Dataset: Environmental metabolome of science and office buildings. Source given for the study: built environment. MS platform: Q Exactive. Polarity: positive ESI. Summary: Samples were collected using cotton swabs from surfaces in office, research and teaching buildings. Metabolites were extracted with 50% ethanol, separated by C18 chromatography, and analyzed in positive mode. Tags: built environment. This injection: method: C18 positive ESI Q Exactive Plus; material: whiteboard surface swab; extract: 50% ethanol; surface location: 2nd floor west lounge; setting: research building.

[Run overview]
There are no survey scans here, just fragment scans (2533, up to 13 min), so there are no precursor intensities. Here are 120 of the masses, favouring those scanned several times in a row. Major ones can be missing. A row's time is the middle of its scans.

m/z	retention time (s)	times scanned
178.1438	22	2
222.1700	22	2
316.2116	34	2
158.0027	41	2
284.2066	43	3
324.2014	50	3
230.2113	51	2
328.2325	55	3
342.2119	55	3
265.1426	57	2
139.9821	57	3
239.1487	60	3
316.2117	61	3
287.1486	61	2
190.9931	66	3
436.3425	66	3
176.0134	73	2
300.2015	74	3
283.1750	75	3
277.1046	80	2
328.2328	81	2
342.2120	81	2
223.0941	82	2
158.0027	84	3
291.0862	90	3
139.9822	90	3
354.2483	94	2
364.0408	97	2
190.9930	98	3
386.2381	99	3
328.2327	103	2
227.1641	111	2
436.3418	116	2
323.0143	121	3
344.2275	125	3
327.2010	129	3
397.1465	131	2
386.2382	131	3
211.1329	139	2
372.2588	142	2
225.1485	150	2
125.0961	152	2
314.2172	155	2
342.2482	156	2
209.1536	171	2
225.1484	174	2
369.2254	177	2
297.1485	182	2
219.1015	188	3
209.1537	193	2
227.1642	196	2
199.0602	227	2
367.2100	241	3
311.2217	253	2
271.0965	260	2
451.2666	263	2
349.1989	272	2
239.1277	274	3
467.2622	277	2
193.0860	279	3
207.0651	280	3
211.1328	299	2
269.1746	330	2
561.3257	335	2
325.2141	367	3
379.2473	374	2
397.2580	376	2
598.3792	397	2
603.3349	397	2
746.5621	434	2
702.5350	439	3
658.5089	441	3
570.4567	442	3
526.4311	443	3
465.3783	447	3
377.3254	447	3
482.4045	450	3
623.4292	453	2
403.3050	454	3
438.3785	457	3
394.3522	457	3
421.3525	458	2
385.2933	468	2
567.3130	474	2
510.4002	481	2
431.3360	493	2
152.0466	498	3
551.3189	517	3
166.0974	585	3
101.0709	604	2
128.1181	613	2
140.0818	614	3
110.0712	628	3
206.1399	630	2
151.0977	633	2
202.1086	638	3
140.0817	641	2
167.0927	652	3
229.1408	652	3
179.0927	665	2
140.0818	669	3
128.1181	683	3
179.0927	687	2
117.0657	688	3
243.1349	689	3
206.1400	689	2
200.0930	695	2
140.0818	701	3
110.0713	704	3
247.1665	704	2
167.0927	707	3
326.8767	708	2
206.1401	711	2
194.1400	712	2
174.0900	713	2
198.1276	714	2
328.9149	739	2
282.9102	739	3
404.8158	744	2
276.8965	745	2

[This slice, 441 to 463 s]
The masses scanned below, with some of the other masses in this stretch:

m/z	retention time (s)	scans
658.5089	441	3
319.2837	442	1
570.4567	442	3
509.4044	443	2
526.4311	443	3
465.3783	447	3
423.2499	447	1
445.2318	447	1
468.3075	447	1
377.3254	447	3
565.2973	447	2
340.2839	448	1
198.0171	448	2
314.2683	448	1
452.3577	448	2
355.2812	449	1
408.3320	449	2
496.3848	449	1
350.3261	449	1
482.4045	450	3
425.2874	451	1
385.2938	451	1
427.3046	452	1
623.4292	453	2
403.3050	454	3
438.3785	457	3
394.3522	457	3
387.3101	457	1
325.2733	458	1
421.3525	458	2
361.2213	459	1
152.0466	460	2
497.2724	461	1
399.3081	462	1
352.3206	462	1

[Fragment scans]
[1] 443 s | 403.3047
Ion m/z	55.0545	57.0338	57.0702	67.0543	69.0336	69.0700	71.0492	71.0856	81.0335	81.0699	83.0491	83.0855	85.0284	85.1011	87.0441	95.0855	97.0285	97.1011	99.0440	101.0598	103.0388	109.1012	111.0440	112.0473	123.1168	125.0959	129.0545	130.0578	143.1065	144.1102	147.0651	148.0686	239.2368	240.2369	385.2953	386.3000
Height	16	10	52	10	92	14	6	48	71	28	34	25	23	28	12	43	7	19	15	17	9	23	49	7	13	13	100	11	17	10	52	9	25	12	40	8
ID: Tentatively Span 40, CCCCCCCCCCCCCCCC(=O)OCC(O)C1OCC(O)C1O or a related isomer (C22H42O6, [M+H]+). (p = 0.65). Likely class: Fatty Acyls.
Peaks: 385.2953 = C22H41O5+ (H2O lost); 239.2368 = C16H31O+; 147.0651 = C6H11O4+; 143.1065 = C8H15O2+; 129.0545 = C6H9O3+; 125.0959 = C8H13O+; 123.1168 = C9H15+; 111.0440 = C6H7O2+; 109.1012 = C8H13+; 103.0388 = C4H7O3+; 101.0598 = C5H9O2+; 99.0440 = C5H7O2+; 97.1011 = C7H13+; 97.0285 = C5H5O2+; 95.0855 = C7H11+; 87.0441 = C4H7O2+; 85.1011 = C6H13+; 85.0284 = C4H5O2+; 83.0855 = C6H11+; 83.0491 = C5H7O+; 81.0699 = C6H9+; 81.0335 = C5H5O+; 71.0856 = C5H11+; 71.0492 = C4H7O+; 69.0700 = C5H9+; 69.0336 = C4H5O+; 67.0543 = C5H7+; 57.0702 = C4H9+; 57.0338 = C3H5O+; 55.0545 = C4H7+

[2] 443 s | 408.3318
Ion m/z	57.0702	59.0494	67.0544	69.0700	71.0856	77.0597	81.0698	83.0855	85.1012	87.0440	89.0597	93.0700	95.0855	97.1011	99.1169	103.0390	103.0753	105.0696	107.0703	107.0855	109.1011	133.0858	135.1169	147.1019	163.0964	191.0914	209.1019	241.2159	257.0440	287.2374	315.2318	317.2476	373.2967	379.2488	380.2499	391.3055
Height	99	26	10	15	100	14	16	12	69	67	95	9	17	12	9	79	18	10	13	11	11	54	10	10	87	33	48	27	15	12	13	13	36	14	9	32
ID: Ion formula C21H46NO6+; adduct and structure open. (p = 0.99).
Peaks: 391.3055 = C21H43O6+ (NH3 lost); 209.1019 = C8H17O6+; 191.0914 = C8H15O5+; 163.0964 = C7H15O4+; 147.1019 = C7H15O3+; 135.1169 = C10H15+; 109.1011 = C8H13+; 107.0855 = C8H11+; 107.0703 = C4H11O3+; 105.0696 = C8H9+; 103.0753 = C5H11O2+; 103.0390 = C4H7O3+; 99.1169 = C7H15+; 97.1011 = C7H13+; 95.0855 = C7H11+; 93.0700 = C7H9+; 87.0440 = C4H7O2+; 85.1012 = C6H13+; 83.0855 = C6H11+; 81.0698 = C6H9+; 77.0597 = C3H9O2+; 71.0856 = C5H11+; 69.0700 = C5H9+; 67.0544 = C5H7+; 59.0494 = C3H7O+; 57.0702 = C4H9+

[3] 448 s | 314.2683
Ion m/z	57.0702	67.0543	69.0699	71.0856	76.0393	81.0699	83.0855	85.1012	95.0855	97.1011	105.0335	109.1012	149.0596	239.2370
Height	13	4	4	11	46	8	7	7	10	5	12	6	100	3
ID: [M+H]+ of C18H35NO3; probably N-palmitoylglycine, CCCCCCCCCCCCCCCC(=O)NCC(=O)O or a near isomer.

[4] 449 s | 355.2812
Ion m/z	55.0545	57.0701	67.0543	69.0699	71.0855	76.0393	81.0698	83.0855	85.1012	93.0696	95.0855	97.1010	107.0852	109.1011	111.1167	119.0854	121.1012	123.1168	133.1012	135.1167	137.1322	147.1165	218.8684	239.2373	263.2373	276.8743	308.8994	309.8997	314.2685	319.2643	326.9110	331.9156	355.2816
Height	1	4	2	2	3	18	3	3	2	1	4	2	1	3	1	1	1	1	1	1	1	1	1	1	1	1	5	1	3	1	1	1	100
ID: Ion formula probably C19H40NaO4+. A better scan would help confirm this. (p = 0.71).
Peaks: 355.2816 = C19H40NaO4+ (precursor); 239.2373 = C16H31O+; 135.1167 = C10H15+; 123.1168 = C9H15+; 121.1012 = C9H13+; 119.0854 = C9H11+; 111.1167 = C8H15+; 109.1011 = C8H13+; 107.0852 = C8H11+; 97.1010 = C7H13+; 95.0855 = C7H11+; 85.1012 = C6H13+; 83.0855 = C6H11+; 81.0698 = C6H9+; 71.0855 = C5H11+; 69.0699 = C5H9+; 67.0543 = C5H7+; 57.0701 = C4H9+; 55.0545 = C4H7+

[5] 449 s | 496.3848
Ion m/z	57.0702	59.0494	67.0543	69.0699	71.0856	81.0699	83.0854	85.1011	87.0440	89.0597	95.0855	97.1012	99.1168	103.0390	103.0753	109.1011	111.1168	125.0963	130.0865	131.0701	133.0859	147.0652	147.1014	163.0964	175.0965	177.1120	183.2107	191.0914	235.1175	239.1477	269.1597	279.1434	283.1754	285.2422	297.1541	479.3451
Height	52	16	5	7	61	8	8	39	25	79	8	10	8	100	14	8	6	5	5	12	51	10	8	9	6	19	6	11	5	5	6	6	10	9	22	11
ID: Tentatively CCCCCCCCCCCCCOCCOCCOCCOCCOCCOCC(=O)O or a related isomer (C25H50O8, [M+NH4]+). (p = 0.59). Likely class: Carboxylic acids and derivatives.
Peaks: 297.1541 = C12H25O8+; 283.1754 = C12H27O7+; 269.1597 = C11H25O7+; 235.1175 = C10H19O6+; 191.0914 = C8H15O5+; 183.2107 = C13H27+; 177.1120 = C8H17O4+; 175.0965 = C8H15O4+; 163.0964 = C7H15O4+; 147.1014 = C7H15O3+; 147.0652 = C6H11O4+; 133.0859 = C6H13O3+; 131.0701 = C6H11O3+; 125.0963 = C8H13O+; 111.1168 = C8H15+; 109.1011 = C8H13+; 103.0753 = C5H11O2+; 103.0390 = C4H7O3+; 99.1168 = C7H15+; 97.1012 = C7H13+; 95.0855 = C7H11+; 89.0597 = C4H9O2+; 87.0440 = C4H7O2+; 85.1011 = C6H13+; 83.0854 = C6H11+; 81.0699 = C6H9+; 71.0856 = C5H11+; 69.0699 = C5H9+; 67.0543 = C5H7+; 59.0494 = C3H7O+; 57.0702 = C4H9+

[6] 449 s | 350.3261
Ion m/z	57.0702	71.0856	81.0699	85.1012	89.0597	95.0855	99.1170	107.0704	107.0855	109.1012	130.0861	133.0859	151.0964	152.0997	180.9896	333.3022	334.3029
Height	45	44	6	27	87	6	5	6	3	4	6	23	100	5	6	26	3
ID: Tentatively 2-[2-(2-tridecoxyethoxy)ethoxy]ethanol, CCCCCCCCCCCCCOCCOCCOCCO or a related isomer (C19H40O4, [M+NH4]+). (p = 0.58). Likely class: Organooxygen compounds.
Peaks: 151.0964 = C6H15O4+; 107.0704 = C4H11O3+; 99.1170 = C7H15+; 95.0855 = C7H11+; 85.1012 = C6H13+; 81.0699 = C6H9+; 71.0856 = C5H11+; 57.0702 = C4H9+

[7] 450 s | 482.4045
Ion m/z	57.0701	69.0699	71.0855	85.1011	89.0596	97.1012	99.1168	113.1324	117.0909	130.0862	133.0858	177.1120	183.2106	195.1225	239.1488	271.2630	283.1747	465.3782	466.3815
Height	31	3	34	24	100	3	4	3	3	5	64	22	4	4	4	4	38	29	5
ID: Ion C25H56NO7+, likely [M+NH4]+ of C25H52O7; structure open. (p = 0.85).
Chance of each structure for C25H52O7 [M+NH4]+: CCCCCCCCCCCCCOCCOCCOCCOCCOCCOCCO: 28%; CCCCCCCCCCCC(C)OCCOCCOCCOCCOCCOCCO (in silico): 6%; none of these: 66%
Peaks: 465.3782 = C25H53O7+ (NH3 lost); 283.1747 = C12H27O7+; 183.2106 = C13H27+; 99.1168 = C7H15+; 85.1011 = C6H13+; 71.0855 = C5H11+; 57.0701 = C4H9+

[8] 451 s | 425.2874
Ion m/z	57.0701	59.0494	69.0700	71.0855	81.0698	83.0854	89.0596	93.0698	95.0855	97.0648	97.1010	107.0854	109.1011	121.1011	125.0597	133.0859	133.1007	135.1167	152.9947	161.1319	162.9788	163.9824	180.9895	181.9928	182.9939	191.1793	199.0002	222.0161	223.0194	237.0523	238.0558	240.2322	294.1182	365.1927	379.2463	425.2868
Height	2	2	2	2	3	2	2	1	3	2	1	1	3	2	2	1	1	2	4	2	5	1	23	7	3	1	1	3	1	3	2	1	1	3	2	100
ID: Appears at about the same time as scan 1, and the two masses fit one molecule, C22H42O6, as [M+H]+ there and [M+Na]+ here. That would make the ion C22H42NaO6+.

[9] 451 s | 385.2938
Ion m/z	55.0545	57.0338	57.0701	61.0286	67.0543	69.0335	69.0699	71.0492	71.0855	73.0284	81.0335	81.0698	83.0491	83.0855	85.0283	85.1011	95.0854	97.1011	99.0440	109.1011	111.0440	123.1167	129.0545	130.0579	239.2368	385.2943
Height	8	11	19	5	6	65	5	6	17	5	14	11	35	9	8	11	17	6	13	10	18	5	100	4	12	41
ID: Elutes with scan 1, and the two masses fit one molecule, C22H42O6, as [M+H]+ there and [M+H-H2O]+ here. Tentatively Span 40, CCCCCCCCCCCCCCCC(=O)OCC(O)C1OCC(O)C1O or a related isomer (C22H42O6, [M+H-H2O]+). (p = 0.64). Likely class: Fatty Acyls.
Peaks: 385.2943 = C22H41O5+ (precursor); 239.2368 = C16H31O+; 129.0545 = C6H9O3+; 123.1167 = C9H15+; 111.0440 = C6H7O2+; 109.1011 = C8H13+; 99.0440 = C5H7O2+; 97.1011 = C7H13+; 95.0854 = C7H11+; 85.1011 = C6H13+; 85.0283 = C4H5O2+; 83.0855 = C6H11+; 83.0491 = C5H7O+; 81.0698 = C6H9+; 81.0335 = C5H5O+; 73.0284 = C3H5O2+; 71.0855 = C5H11+; 71.0492 = C4H7O+; 69.0699 = C5H9+; 69.0335 = C4H5O+; 67.0543 = C5H7+; 61.0286 = C2H5O2+; 57.0701 = C4H9+; 57.0338 = C3H5O+; 55.0545 = C4H7+

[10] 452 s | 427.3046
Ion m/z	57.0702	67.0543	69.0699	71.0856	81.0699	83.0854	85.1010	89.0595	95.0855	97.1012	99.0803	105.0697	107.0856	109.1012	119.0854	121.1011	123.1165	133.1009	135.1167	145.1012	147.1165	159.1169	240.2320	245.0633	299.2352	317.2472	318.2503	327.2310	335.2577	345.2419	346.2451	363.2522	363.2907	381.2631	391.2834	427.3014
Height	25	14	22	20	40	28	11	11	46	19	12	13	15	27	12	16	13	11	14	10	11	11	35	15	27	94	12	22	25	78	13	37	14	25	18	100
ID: Neutral losses: 2 H2O to 391.2834, C2H6O to 381.2631. Candidate ion formulas, none certain: C24H43O6+, score 0.60. The first would be C24H42O6 as [M+H]+. Assuming C24H43O6+: fragments: 391.2834 C24H39O4+, 381.2631 C22H37O5+, 363.2522 C22H35O4+, 345.2419 C22H33O3+, 335.2577 C21H35O3+, 327.2310 C22H31O2+, 317.2472 C21H33O2+, 159.1169 C12H15+, 147.1165 C11H15+, 145.1012 C11H13+, 135.1167 C10H15+, 133.1009 C10H13+, 123.1165 C9H15+, 121.1011 C9H13+, 119.0854 C9H11+, 109.1012 C8H13+, 107.0856 C8H11+, 105.0697 C8H9+, 99.0803 C6H11O+, 97.1012 C7H13+, 95.0855 C7H11+, 85.1010 C6H13+, 83.0854 C6H11+, 81.0699 C6H9+, 71.0856 C5H11+, 69.0699 C5H9+, 67.0543 C5H7+, 57.0702 C4H9+.

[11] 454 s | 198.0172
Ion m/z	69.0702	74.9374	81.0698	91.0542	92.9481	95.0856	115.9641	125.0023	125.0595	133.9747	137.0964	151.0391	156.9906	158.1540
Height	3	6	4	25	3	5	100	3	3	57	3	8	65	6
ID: Not annotated.

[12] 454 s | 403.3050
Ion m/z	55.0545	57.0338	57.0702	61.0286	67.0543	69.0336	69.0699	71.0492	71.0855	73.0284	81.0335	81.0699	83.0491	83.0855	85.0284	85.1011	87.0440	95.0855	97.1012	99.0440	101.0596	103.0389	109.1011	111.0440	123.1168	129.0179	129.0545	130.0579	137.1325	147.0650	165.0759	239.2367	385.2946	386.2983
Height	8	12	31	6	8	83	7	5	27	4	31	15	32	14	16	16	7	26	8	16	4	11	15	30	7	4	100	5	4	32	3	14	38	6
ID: Tentatively Span 40, CCCCCCCCCCCCCCCC(=O)OCC(O)C1OCC(O)C1O or a related isomer (C22H42O6, [M+H]+). (p = 0.66). Likely class: Fatty Acyls.
Peaks: 385.2946 = C22H41O5+ (H2O lost); 239.2367 = C16H31O+; 147.0650 = C6H11O4+; 129.0545 = C6H9O3+; 123.1168 = C9H15+; 111.0440 = C6H7O2+; 109.1011 = C8H13+; 103.0389 = C4H7O3+; 101.0596 = C5H9O2+; 99.0440 = C5H7O2+; 97.1012 = C7H13+; 95.0855 = C7H11+; 87.0440 = C4H7O2+; 85.1011 = C6H13+; 85.0284 = C4H5O2+; 83.0855 = C6H11+; 83.0491 = C5H7O+; 81.0699 = C6H9+; 81.0335 = C5H5O+; 71.0855 = C5H11+; 71.0492 = C4H7O+; 69.0699 = C5H9+; 69.0336 = C4H5O+; 67.0543 = C5H7+; 61.0286 = C2H5O2+; 57.0702 = C4H9+; 57.0338 = C3H5O+; 55.0545 = C4H7+

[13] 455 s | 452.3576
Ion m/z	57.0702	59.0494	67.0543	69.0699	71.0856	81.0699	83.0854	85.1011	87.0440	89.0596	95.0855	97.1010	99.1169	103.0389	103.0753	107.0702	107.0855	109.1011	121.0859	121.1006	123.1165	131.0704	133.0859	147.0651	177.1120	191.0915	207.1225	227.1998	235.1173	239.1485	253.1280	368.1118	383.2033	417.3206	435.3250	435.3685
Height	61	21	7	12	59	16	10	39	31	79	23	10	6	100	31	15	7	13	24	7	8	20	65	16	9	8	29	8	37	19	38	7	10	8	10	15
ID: Ion C23H50NO7+, likely [M+NH4]+ of C23H46O7; structure open. (p = 0.95).
Peaks: 417.3206 = C23H45O6+ (H2O + NH3 lost); 253.1280 = C10H21O7+; 239.1485 = C10H23O6+; 235.1173 = C10H19O6+; 227.1998 = C14H27O2+; 207.1225 = C9H19O5+; 191.0915 = C8H15O5+; 177.1120 = C8H17O4+; 147.0651 = C6H11O4+; 133.0859 = C6H13O3+; 131.0704 = C6H11O3+; 123.1165 = C9H15+; 121.1006 = C9H13+; 121.0859 = C5H13O3+; 109.1011 = C8H13+; 107.0855 = C8H11+; 107.0702 = C4H11O3+; 103.0753 = C5H11O2+; 103.0389 = C4H7O3+; 99.1169 = C7H15+; 97.1010 = C7H13+; 95.0855 = C7H11+; 89.0596 = C4H9O2+; 87.0440 = C4H7O2+; 85.1011 = C6H13+; 83.0854 = C6H11+; 81.0699 = C6H9+; 71.0856 = C5H11+; 69.0699 = C5H9+; 67.0543 = C5H7+; 59.0494 = C3H7O+; 57.0702 = C4H9+

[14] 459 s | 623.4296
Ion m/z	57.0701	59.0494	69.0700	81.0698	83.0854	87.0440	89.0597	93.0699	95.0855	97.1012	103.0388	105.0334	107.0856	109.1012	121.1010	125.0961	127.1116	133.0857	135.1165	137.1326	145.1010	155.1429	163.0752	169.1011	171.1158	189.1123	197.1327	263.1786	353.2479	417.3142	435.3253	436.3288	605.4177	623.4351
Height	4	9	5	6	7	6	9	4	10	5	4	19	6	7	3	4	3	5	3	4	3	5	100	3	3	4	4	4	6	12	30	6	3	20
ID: Ion formula probably C39H59O6+. A better scan would help confirm this. (p = 0.83).
Peaks: 623.4351 = C39H59O6+ (precursor); 435.3253 = C30H43O2+; 417.3142 = C30H41O+; 353.2479 = C24H33O2+; 197.1327 = C15H17+; 163.0752 = C10H11O2+; 155.1429 = C10H19O+; 109.1012 = C8H13+; 107.0856 = C8H11+; 105.0334 = C7H5O+; 103.0388 = C4H7O3+; 97.1012 = C7H13+; 95.0855 = C7H11+; 87.0440 = C4H7O2+; 83.0854 = C6H11+; 81.0698 = C6H9+; 69.0700 = C5H9+; 59.0494 = C3H7O+

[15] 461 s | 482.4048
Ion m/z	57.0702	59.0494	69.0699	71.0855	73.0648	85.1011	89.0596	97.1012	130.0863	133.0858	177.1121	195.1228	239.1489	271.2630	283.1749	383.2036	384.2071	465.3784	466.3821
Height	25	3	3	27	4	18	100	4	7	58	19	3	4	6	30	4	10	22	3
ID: Ion C25H56NO7+, likely [M+NH4]+ of C25H52O7; structure open. (p = 0.84). Likely class: Organooxygen compounds.
Chance of each structure for C25H52O7 [M+NH4]+: CCCCCCCCCCCCCOCCOCCOCCOCCOCCOCCO: 28%; CCCCCCCCCCCC(C)OCCOCCOCCOCCOCCOCCO (in silico): 6%; none of these: 66%
Peaks: 465.3784 = C25H53O7+ (NH3 lost); 283.1749 = C12H27O7+; 85.1011 = C6H13+; 71.0855 = C5H11+; 57.0702 = C4H9+

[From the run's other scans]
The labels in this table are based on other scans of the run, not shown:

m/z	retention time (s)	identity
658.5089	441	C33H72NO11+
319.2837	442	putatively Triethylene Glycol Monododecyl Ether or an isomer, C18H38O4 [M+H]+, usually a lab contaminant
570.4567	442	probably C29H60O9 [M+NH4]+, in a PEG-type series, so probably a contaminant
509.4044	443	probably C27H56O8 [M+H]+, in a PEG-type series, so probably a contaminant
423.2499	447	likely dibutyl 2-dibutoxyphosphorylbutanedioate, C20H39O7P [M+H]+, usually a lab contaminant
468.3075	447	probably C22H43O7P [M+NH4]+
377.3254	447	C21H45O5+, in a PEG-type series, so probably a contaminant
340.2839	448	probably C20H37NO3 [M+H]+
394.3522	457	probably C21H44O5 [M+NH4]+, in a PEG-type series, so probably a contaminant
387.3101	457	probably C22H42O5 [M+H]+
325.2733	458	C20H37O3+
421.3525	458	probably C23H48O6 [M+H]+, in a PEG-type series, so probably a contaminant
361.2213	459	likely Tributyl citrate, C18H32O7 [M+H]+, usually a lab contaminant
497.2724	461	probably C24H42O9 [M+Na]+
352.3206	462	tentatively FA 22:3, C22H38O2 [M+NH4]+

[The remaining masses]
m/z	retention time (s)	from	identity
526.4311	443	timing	probably [M+NH4]+ of the molecule that gives 509.4044 (C27H56O8), in a PEG-type series, so probably a contaminant
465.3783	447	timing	probably [M+H]+ of the molecule that gives 482.4045 (C25H52O7), in a PEG-type series, so probably a contaminant
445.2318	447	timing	probably [M+Na]+ of the molecule that gives 423.2499 (likely dibutyl 2-dibutoxyphosphorylbutanedioate), usually a lab contaminant
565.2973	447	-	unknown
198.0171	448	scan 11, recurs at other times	unknown (perhaps background, or a peak's tail)
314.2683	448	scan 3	likely N-palmitoylglycine or an isomer, C18H35NO3 [M+H]+
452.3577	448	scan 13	probably C23H46O7 [M+NH4]+
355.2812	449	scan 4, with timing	probably [M+Na]+ of the molecule that gives 350.3261 (tentatively 2-[2-(2-tridecoxyethoxy)ethoxy]ethanol or an isomer), usually a lab contaminant
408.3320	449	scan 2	C21H46NO6+
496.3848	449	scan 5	tentatively CCCCCCCCCCCCCOCCOCCOCCOCCOCCOCC(=O)O or an isomer, C25H50O8 [M+NH4]+, usually a lab contaminant
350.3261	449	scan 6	tentatively 2-[2-(2-tridecoxyethoxy)ethoxy]ethanol or an isomer, C19H40O4 [M+NH4]+, usually a lab contaminant
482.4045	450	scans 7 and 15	probably C25H52O7 [M+NH4]+, in a PEG-type series, so probably a contaminant
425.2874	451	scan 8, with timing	probably [M+Na]+ of the molecule that gives 403.3050 (tentatively Span 40 or an isomer), usually a lab contaminant
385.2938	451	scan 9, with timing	probably [M+H-H2O]+ of the molecule that gives 403.3050 (tentatively Span 40 or an isomer), usually a lab contaminant
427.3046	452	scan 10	unknown
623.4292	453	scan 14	tentatively C39H59O6+
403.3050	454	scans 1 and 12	tentatively Span 40 or an isomer, C22H42O6 [M+H]+, usually a lab contaminant
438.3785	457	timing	probably [M+NH4]+ of the molecule that gives 421.3525 (C23H48O6), in a PEG-type series, so probably a contaminant
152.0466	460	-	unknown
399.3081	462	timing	probably [M+Na]+ of the molecule that gives 394.3522 (C21H44O5), in a PEG-type series, so probably a contaminant

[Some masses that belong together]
- At 443 s, 2 masses probably come from one molecule, C27H56O8, in a PEG-type series, so probably a contaminant: 509.4044 [M+H]+ and 526.4311 [M+NH4]+.
- At 447 s, 2 masses probably come from one molecule, likely dibutyl 2-dibutoxyphosphorylbutanedioate (C20H39O7P), usually a lab contaminant: 423.2499 [M+H]+ and 445.2318 [M+Na]+.
- At 449 s, 2 masses probably come from one molecule, tentatively 2-[2-(2-tridecoxyethoxy)ethoxy]ethanol or an isomer (C19H40O4), usually a lab contaminant: 350.3261 [M+NH4]+ and 355.2812 [M+Na]+.
- At 450 s, 2 masses probably come from one molecule, C25H52O7, in a PEG-type series, so probably a contaminant: 482.4045 [M+NH4]+ and 465.3783 [M+H]+.
- At 454 s, 3 masses probably come from one molecule, tentatively Span 40 or an isomer (C22H42O6), usually a lab contaminant: 403.3050 [M+H]+, 425.2874 [M+Na]+ and 385.2938 [M+H-H2O]+.
- At 457 s, 2 masses probably come from one molecule, C21H44O5, in a PEG-type series, so probably a contaminant: 394.3522 [M+NH4]+ and 399.3081 [M+Na]+.
- At 458 s, 2 masses probably come from one molecule, C23H48O6, in a PEG-type series, so probably a contaminant: 421.3525 [M+H]+ and 438.3785 [M+NH4]+.